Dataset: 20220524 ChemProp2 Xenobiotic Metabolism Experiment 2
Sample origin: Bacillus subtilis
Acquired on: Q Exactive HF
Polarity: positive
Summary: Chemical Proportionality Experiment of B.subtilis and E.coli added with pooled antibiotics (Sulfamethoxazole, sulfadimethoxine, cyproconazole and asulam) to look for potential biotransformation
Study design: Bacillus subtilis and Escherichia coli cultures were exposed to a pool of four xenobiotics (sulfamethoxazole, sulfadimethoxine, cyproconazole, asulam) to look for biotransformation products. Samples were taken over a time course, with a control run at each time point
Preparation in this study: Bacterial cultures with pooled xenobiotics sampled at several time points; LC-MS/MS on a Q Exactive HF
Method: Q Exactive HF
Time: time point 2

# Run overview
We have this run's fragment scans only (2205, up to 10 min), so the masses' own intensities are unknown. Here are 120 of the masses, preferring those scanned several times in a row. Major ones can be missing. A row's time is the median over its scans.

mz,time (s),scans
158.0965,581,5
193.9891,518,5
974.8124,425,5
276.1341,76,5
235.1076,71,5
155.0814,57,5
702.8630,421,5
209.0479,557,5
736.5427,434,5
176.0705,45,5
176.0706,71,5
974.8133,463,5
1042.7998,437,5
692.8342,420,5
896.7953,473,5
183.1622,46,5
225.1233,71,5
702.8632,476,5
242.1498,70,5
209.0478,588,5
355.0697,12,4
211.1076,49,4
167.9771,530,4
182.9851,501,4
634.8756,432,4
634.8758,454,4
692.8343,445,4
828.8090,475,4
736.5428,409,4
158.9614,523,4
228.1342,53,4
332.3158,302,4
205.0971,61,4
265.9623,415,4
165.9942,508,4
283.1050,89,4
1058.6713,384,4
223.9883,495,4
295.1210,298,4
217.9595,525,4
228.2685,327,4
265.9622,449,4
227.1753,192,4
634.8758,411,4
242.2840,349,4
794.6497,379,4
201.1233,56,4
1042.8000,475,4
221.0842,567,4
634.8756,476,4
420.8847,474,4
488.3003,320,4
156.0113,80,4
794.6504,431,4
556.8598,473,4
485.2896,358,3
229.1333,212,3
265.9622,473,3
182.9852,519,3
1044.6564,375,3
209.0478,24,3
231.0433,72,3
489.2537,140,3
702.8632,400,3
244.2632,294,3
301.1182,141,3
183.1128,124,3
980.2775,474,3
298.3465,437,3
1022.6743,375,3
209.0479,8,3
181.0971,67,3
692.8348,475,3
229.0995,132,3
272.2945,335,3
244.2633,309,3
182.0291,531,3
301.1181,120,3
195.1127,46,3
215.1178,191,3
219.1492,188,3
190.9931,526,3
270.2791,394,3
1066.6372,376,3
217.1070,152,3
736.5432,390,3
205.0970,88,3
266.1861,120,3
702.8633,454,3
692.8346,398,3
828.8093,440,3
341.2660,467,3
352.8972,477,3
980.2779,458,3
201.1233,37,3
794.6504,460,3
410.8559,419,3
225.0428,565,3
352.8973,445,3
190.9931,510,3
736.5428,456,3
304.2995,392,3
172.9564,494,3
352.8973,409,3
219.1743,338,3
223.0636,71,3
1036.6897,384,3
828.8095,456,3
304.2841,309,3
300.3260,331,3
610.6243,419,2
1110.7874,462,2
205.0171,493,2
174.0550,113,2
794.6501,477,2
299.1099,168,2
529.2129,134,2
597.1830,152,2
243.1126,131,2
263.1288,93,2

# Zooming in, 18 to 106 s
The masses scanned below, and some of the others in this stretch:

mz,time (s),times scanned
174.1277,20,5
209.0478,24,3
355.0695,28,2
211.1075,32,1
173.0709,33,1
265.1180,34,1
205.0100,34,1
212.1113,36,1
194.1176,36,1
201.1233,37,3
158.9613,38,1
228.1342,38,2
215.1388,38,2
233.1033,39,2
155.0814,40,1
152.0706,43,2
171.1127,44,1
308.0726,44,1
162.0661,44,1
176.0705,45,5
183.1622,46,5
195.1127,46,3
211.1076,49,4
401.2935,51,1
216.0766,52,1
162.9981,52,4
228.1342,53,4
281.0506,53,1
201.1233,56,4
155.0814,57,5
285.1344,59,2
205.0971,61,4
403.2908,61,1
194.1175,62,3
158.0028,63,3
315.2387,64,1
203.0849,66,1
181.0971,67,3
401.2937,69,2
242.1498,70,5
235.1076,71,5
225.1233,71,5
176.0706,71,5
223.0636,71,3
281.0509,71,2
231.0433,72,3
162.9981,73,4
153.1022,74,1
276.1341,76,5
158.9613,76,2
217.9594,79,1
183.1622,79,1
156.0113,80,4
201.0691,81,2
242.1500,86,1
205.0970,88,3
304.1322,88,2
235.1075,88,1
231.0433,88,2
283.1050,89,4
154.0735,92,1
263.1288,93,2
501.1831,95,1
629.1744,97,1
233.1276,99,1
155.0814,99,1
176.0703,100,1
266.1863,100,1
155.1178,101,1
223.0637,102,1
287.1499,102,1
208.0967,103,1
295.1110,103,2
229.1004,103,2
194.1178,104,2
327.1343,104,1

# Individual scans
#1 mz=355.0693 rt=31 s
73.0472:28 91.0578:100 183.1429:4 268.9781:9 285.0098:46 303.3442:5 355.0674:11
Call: Likely siloxane background ion. Estimated probability 0.95.

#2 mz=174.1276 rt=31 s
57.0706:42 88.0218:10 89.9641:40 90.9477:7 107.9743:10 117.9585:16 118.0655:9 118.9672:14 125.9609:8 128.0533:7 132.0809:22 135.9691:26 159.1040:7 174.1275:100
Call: C12H16N+; most likely C12H15N as [M+H]+. No structure assigned.

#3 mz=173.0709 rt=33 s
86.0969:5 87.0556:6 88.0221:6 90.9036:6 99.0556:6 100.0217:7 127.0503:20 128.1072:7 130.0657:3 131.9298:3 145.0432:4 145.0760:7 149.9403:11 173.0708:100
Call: Precursor loses CO to 145.0760, HNCO to 130.0657. Small ions: 145.0760 C9H9N2+.

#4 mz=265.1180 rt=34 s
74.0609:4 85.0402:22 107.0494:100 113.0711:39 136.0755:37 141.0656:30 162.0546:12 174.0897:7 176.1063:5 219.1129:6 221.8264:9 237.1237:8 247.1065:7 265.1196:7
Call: [M+H]+ of C13H16N2O4; a weak lead is CC(O)C1NC(=O)C(Cc2ccc(O)cc2)NC1=O or something close to it. Estimated probability 0.60. Likely class: Carboxylic acids and derivatives.
Peak formulas, by exact mass:
m/z 74.0609 C3H8NO+ loss of C10H9NO3
m/z 85.0402 C3H5N2O+ loss of C10H12O3
m/z 107.0494 C7H7O+ loss of C6H10N2O3
m/z 113.0711 C5H9N2O+ loss of C8H8O3
m/z 136.0755 C8H10NO+ loss of C5H7NO3
m/z 141.0656 C6H9N2O2+ loss of C7H8O2
m/z 162.0546 C9H8NO2+ loss of C4H9NO2
m/z 176.1063 C11H14NO+ loss of C2H3NO3
m/z 219.1129 C12H15N2O2+ loss of CH2O2
m/z 237.1237 C12H17N2O3+ loss of CO
m/z 265.1196 C13H17N2O4+ (precursor)

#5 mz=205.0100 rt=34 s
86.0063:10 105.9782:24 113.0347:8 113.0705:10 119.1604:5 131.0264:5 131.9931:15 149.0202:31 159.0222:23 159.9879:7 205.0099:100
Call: [M+H]+ of C6H8N2O2S2; a weak lead is 3,4-dithia-7,9-diazabicyclo[4.2.2]decane-8,10-dione, O=C1NC2CSSCC1NC2=O or something close to it. Estimated probability 0.53.
Peak formulas, by exact mass:
m/z 86.0063 C3H4NS+ loss of C3H5NO2S
m/z 105.9782 C2H4NS2+ loss of C4H5NO2
m/z 113.0347 C4H5N2O2+ loss of C2H4S2
m/z 113.0705 C5H9N2O+ loss of COS2
m/z 131.9931 C4H6NS2+ loss of C2H3NO2
m/z 149.0202 C4H9N2S2+ loss of C2O2
m/z 159.0222 C5H7N2O2S+ loss of CH2S
m/z 159.9879 C5H6NOS2+ loss of CH3NO
m/z 205.0099 C6H9N2O2S2+ (precursor)

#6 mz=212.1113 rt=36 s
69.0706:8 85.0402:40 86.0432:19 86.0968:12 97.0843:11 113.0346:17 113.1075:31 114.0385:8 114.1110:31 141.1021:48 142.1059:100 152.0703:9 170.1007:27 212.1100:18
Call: Best ion formula, uncertain: C10H15N2O3+. What was isolated is the M+1 isotope of that ion.

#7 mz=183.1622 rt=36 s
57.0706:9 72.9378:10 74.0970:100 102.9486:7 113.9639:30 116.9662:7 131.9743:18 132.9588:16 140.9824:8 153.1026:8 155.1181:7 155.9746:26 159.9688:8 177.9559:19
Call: Unknown.

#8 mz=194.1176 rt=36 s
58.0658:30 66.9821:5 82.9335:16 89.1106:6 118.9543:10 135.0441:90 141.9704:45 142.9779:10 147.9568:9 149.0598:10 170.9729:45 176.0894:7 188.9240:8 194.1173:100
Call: C11H16NO2+; most likely C11H15NO2 as [M+H]+. No structure assigned. A better scan would help confirm this. Estimated probability 0.87.
Peak formulas, by exact mass:
m/z 58.0658 C3H8N+ loss of C8H8O2
m/z 135.0441 C8H7O2+ loss of C3H9N
m/z 149.0598 C9H9O2+ loss of C2H7N
m/z 194.1173 C11H16NO2+ (precursor)

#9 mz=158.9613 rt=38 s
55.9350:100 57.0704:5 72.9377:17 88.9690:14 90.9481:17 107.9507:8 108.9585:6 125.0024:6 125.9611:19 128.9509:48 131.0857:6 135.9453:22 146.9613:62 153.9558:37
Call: Likely salt cluster ion. Estimated probability 0.80.

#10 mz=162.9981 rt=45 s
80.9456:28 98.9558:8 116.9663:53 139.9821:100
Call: Likely inorganic or metal-containing ion. Estimated probability 0.80.

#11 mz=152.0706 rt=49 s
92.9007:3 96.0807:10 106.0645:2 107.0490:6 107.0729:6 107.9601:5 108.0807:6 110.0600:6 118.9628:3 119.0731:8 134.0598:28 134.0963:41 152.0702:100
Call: C8H10NO2+; most likely C8H9NO2 as [M+H]+. No structure assigned. Estimated probability 0.73.
Peak formulas, by exact mass:
m/z 96.0807 C6H10N+ loss of C2O2
m/z 106.0645 C7H8N+ loss of CH2O2
m/z 107.0490 C7H7O+ loss of CH3NO
m/z 107.0729 C7H9N+•
m/z 108.0807 C7H10N+ loss of CO2
m/z 110.0600 C6H8NO+ loss of C2H2O
m/z 134.0598 C8H8NO+ loss of H2O
m/z 152.0702 C8H10NO2+ (precursor)

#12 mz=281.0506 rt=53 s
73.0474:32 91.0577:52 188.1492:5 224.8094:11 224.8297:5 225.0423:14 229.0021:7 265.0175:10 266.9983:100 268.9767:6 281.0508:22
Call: Likely siloxane background ion. Estimated probability 0.95.

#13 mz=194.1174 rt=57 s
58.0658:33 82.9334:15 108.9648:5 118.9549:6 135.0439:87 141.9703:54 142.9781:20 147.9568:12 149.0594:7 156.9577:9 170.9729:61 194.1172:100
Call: Composition C11H16NO2+; not identified further. A better scan would help confirm this.

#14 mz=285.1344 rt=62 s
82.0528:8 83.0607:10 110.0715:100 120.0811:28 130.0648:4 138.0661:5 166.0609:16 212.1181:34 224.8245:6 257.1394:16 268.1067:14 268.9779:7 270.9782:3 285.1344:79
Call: [M+H]+ of C15H16N4O2; probably CYCLO(-HIS-PHE), O=C1NC(Cc2cnc[nH]2)C(=O)NC1Cc1ccccc1 or a near isomer. Estimated probability 0.71. Likely class: Carboxylic acids and derivatives.
Peak formulas, by exact mass:
m/z 83.0607 C4H7N2+
m/z 110.0715 C5H8N3+ loss of C10H9NO2
m/z 120.0811 C8H10N+ loss of C7H7N3O2
m/z 138.0661 C6H8N3O+ loss of C9H9NO
m/z 166.0609 C7H8N3O2+ loss of C8H9N
m/z 212.1181 C13H14N3+ loss of C2H3NO2
m/z 257.1394 C14H17N4O+ loss of CO
m/z 285.1344 C15H17N4O2+ (precursor)

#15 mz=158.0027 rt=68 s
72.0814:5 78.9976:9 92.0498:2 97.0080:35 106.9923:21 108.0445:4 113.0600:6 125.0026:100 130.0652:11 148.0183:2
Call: Unassigned.

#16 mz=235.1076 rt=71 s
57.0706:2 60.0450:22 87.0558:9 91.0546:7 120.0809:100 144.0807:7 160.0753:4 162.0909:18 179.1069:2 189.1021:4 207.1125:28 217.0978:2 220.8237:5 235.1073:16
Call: [M+H]+ of C12H14N2O3; a weak lead is CYCLO(-PHE-SER), O=C1NC(Cc2ccccc2)C(=O)NC1CO or something close to it. Estimated probability 0.62. Likely class: Carboxylic acids and derivatives.
Peak formulas, by exact mass:
m/z 60.0450 C2H6NO+ loss of C10H9NO2
m/z 87.0558 C3H7N2O+ loss of C9H8O2
m/z 91.0546 C7H7+ loss of C5H8N2O3
m/z 120.0809 C8H10N+ loss of C4H5NO3
m/z 144.0807 C10H10N+ loss of C2H5NO3
m/z 162.0909 C10H12NO+ loss of C2H3NO2
m/z 189.1021 C11H13N2O+ loss of CH2O2
m/z 207.1125 C11H15N2O2+ loss of CO
m/z 235.1073 C12H15N2O3+ (precursor)

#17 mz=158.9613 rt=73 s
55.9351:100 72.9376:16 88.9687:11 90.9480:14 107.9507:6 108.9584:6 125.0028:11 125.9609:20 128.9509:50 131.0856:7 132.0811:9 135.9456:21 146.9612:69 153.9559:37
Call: Likely salt cluster ion. Estimated probability 0.80.

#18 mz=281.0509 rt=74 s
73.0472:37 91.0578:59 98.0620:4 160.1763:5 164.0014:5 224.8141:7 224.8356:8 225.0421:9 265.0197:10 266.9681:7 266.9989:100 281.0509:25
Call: Likely siloxane background ion. Estimated probability 0.95.

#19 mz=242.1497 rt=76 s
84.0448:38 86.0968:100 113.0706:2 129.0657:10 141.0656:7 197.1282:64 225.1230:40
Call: [M+H]+ of C11H19N3O3; a weak lead is CC(C)CC1NC(=O)C(CCC(N)=O)NC1=O or something close to it. Estimated probability 0.64. Likely class: Carboxylic acids and derivatives.
Peak formulas, by exact mass:
m/z 84.0448 C4H6NO+ loss of C7H14N2O2
m/z 86.0968 C5H12N+ loss of C6H8N2O3
m/z 129.0657 C5H9N2O2+ loss of C6H11NO
m/z 141.0656 C6H9N2O2+ loss of C5H11NO
m/z 197.1282 C10H17N2O2+ loss of CH3NO
m/z 225.1230 C11H17N2O3+ loss of NH3

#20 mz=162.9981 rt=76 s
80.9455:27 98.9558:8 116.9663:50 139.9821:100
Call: Likely inorganic or metal-containing ion. Estimated probability 0.80.

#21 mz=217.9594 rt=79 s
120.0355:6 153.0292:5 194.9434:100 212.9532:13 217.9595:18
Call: Likely inorganic or metal-containing ion. Estimated probability 0.65.

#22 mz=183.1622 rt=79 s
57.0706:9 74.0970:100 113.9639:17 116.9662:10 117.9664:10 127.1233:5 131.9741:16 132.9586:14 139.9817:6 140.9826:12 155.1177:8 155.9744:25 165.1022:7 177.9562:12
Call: No annotation.

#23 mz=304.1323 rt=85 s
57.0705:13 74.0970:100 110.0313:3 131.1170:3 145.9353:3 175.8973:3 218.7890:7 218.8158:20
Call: Best ion formula, uncertain: C12H22N3O4S+. Estimated probability 0.82.
Candidates for C12H18N2O4S [M+NH4]+, with the chance of each:
4-Hydroxytolbutamide, CCCCNC(=O)NS(=O)(=O)c1ccc(CO)cc1 0.28
something else 0.72
Peak formulas, by exact mass:
m/z 57.0705 C4H9+
m/z 74.0970 C4H12N+

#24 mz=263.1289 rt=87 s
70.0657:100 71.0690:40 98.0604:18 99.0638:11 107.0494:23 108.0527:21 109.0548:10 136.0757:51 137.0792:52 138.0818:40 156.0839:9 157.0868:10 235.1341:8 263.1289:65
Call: Small ions: 107.0494 C7H7O+, 98.0604 C5H8NO+.

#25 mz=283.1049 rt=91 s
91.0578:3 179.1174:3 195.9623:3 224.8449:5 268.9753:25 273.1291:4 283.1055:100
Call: Composition C14H16N2NaO3+; not identified further. This ion alone may not settle the call.

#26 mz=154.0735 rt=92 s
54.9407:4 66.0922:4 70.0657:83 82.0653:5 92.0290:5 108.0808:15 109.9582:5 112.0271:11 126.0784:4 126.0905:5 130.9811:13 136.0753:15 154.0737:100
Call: Precursor loses C3H6 to 112.0271. Small ions: 108.0808 C7H10N+, 82.0653 C5H8N+.

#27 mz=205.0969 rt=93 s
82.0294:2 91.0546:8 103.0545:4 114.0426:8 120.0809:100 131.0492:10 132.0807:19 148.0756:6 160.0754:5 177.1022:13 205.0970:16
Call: [M+H]+ of C11H12N2O2; a weak lead is O=C1CNC(=O)C(Cc2ccccc2)N1 or something close to it. Estimated probability 0.58. Likely class: Carboxylic acids and derivatives.
Peak formulas, by exact mass:
m/z 91.0546 C7H7+ loss of C4H6N2O2
m/z 103.0545 C8H7+ loss of C3H6N2O2
m/z 120.0809 C8H10N+ loss of C3H3NO2
m/z 131.0492 C9H7O+ loss of C2H6N2O
m/z 132.0807 C9H10N+ loss of C2H3NO2
m/z 148.0756 C9H10NO+ loss of C2H3NO
m/z 160.0754 C10H10NO+ loss of CH3NO
m/z 177.1022 C10H13N2O+ loss of CO
m/z 205.0970 C11H13N2O2+ (precursor)

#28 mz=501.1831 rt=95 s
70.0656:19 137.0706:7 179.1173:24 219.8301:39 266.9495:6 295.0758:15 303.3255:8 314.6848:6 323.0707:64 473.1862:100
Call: Small ions: 137.0706 C7H9N2O+, 70.0656 C4H8N+. Commonly read as 70.0656 (proline immonium), though other structures fit.

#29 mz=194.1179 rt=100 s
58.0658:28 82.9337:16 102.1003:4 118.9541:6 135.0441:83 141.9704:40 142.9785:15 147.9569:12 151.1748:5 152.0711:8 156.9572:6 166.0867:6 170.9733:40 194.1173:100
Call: Composition C11H16NO2+; not identified further. A better scan would help confirm this.

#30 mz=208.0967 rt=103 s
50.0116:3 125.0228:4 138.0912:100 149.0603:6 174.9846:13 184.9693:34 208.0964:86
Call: C11H14NO3+; most likely C11H13NO3 as [M+H]+. No structure assigned. A better scan would help confirm this. Estimated probability 0.73.
Peak formulas, by exact mass:
m/z 138.0912 C8H12NO+ loss of C3H2O2
m/z 149.0603 C9H9O2+ loss of C2H5NO
m/z 208.0964 C11H14NO3+ (precursor)

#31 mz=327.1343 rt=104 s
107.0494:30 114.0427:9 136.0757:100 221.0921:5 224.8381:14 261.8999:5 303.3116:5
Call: [M+H]+ of C18H18N2O4; probably O=C1NC(Cc2ccc(O)cc2)C(=O)NC1Cc1ccc(O)cc1 or a near isomer. Estimated probability 0.79. Likely class: Carboxylic acids and derivatives.
Peak formulas, by exact mass:
m/z 107.0494 C7H7O+
m/z 136.0757 C8H10NO+ loss of C10H9NO3
m/z 221.0921 C11H13N2O3+ loss of C7H6O

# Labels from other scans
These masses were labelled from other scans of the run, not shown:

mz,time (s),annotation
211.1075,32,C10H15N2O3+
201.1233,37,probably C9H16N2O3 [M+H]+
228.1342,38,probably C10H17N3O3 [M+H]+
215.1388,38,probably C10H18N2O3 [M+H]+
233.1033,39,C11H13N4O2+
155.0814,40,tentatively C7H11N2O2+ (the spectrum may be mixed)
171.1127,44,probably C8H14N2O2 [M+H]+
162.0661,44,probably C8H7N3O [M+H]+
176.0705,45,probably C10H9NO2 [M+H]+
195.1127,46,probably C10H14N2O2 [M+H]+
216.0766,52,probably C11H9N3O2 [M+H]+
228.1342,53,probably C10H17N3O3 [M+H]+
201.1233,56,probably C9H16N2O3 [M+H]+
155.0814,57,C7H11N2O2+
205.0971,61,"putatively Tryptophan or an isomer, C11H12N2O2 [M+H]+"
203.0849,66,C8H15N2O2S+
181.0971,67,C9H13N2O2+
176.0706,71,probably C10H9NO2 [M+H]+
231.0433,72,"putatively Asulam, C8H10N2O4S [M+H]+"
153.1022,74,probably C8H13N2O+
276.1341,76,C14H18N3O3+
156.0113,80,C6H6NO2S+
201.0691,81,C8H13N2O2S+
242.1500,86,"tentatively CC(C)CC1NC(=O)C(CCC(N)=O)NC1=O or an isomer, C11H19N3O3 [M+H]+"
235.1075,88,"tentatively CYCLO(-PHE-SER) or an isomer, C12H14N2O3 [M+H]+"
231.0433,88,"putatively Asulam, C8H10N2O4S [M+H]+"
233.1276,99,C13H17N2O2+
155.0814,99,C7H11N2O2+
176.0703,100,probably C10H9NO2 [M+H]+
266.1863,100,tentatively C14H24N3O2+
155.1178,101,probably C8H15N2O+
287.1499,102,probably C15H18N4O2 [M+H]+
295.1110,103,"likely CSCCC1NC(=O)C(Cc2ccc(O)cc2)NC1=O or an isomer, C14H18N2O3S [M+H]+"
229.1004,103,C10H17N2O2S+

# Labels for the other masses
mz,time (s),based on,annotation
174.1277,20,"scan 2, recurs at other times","probably C12H15N [M+H]+ (perhaps background, or a peak's tail)"
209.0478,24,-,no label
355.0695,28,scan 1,probably a siloxane background ion
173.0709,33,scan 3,no label
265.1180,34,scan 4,"tentatively CC(O)C1NC(=O)C(Cc2ccc(O)cc2)NC1=O or an isomer, C13H16N2O4 [M+H]+"
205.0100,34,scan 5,"tentatively 3,4-dithia-7,9-diazabicyclo[4.2.2]decane-8,10-dione or an isomer, C6H8N2O2S2 [M+H]+"
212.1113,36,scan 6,perhaps an isotope peak of C10H15N2O3+
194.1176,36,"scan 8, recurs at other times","probably C11H15NO2 [M+H]+ (perhaps background, or a peak's tail)"
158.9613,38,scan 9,probably a salt cluster ion
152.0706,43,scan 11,probably C8H9NO2 [M+H]+
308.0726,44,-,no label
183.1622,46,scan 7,no label
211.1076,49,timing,probably [M+H-NH3]+ of the molecule that gives 228.1342 (C10H17N3O3)
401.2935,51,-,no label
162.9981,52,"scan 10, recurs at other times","probably an inorganic or metal-containing ion (perhaps background, or a peak's tail)"
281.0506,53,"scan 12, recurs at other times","probably a siloxane background ion (perhaps background, or a peak's tail)"
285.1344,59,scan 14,"likely CYCLO(-HIS-PHE) or an isomer, C15H16N4O2 [M+H]+"
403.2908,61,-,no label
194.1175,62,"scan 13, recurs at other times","probably C11H16NO2+ (perhaps background, or a peak's tail)"
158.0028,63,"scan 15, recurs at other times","no label (perhaps background, or a peak's tail)"
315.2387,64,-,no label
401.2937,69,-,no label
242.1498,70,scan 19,"tentatively CC(C)CC1NC(=O)C(CCC(N)=O)NC1=O or an isomer, C11H19N3O3 [M+H]+"
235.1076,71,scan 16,"tentatively CYCLO(-PHE-SER) or an isomer, C12H14N2O3 [M+H]+"
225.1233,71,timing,probably [M+H-NH3]+ of the molecule that gives 242.1498 (tentatively CC(C)CC1NC(=O)C(CCC(N)=O)NC1=O or an isomer)
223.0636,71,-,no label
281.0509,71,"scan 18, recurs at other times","probably a siloxane background ion (perhaps background, or a peak's tail)"
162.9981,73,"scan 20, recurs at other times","probably an inorganic or metal-containing ion (perhaps background, or a peak's tail)"
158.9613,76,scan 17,probably a salt cluster ion
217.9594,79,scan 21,probably an inorganic or metal-containing ion
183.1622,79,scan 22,no label
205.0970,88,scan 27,"tentatively O=C1CNC(=O)C(Cc2ccccc2)N1 or an isomer, C11H12N2O2 [M+H]+"
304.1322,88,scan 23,tentatively C12H22N3O4S+
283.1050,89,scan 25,probably C14H16N2NaO3+
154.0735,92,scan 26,no label
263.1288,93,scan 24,no label
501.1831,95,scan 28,no label
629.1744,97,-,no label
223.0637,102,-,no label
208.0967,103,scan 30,probably C11H13NO3 [M+H]+
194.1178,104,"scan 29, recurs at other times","probably C11H16NO2+ (perhaps background, or a peak's tail)"
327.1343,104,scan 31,"likely O=C1NC(Cc2ccc(O)cc2)C(=O)NC1Cc1ccc(O)cc1 or an isomer, C18H18N2O4 [M+H]+"

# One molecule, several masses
- At 53 s, 2 masses probably come from one molecule, C10H17N3O3: 228.1342 [M+H]+ and 211.1076 [M+H-NH3]+.
- At 70 s, 2 masses probably come from one molecule, tentatively CC(C)CC1NC(=O)C(CCC(N)=O)NC1=O or an isomer (C11H19N3O3): 242.1498 [M+H]+ and 225.1233 [M+H-NH3]+.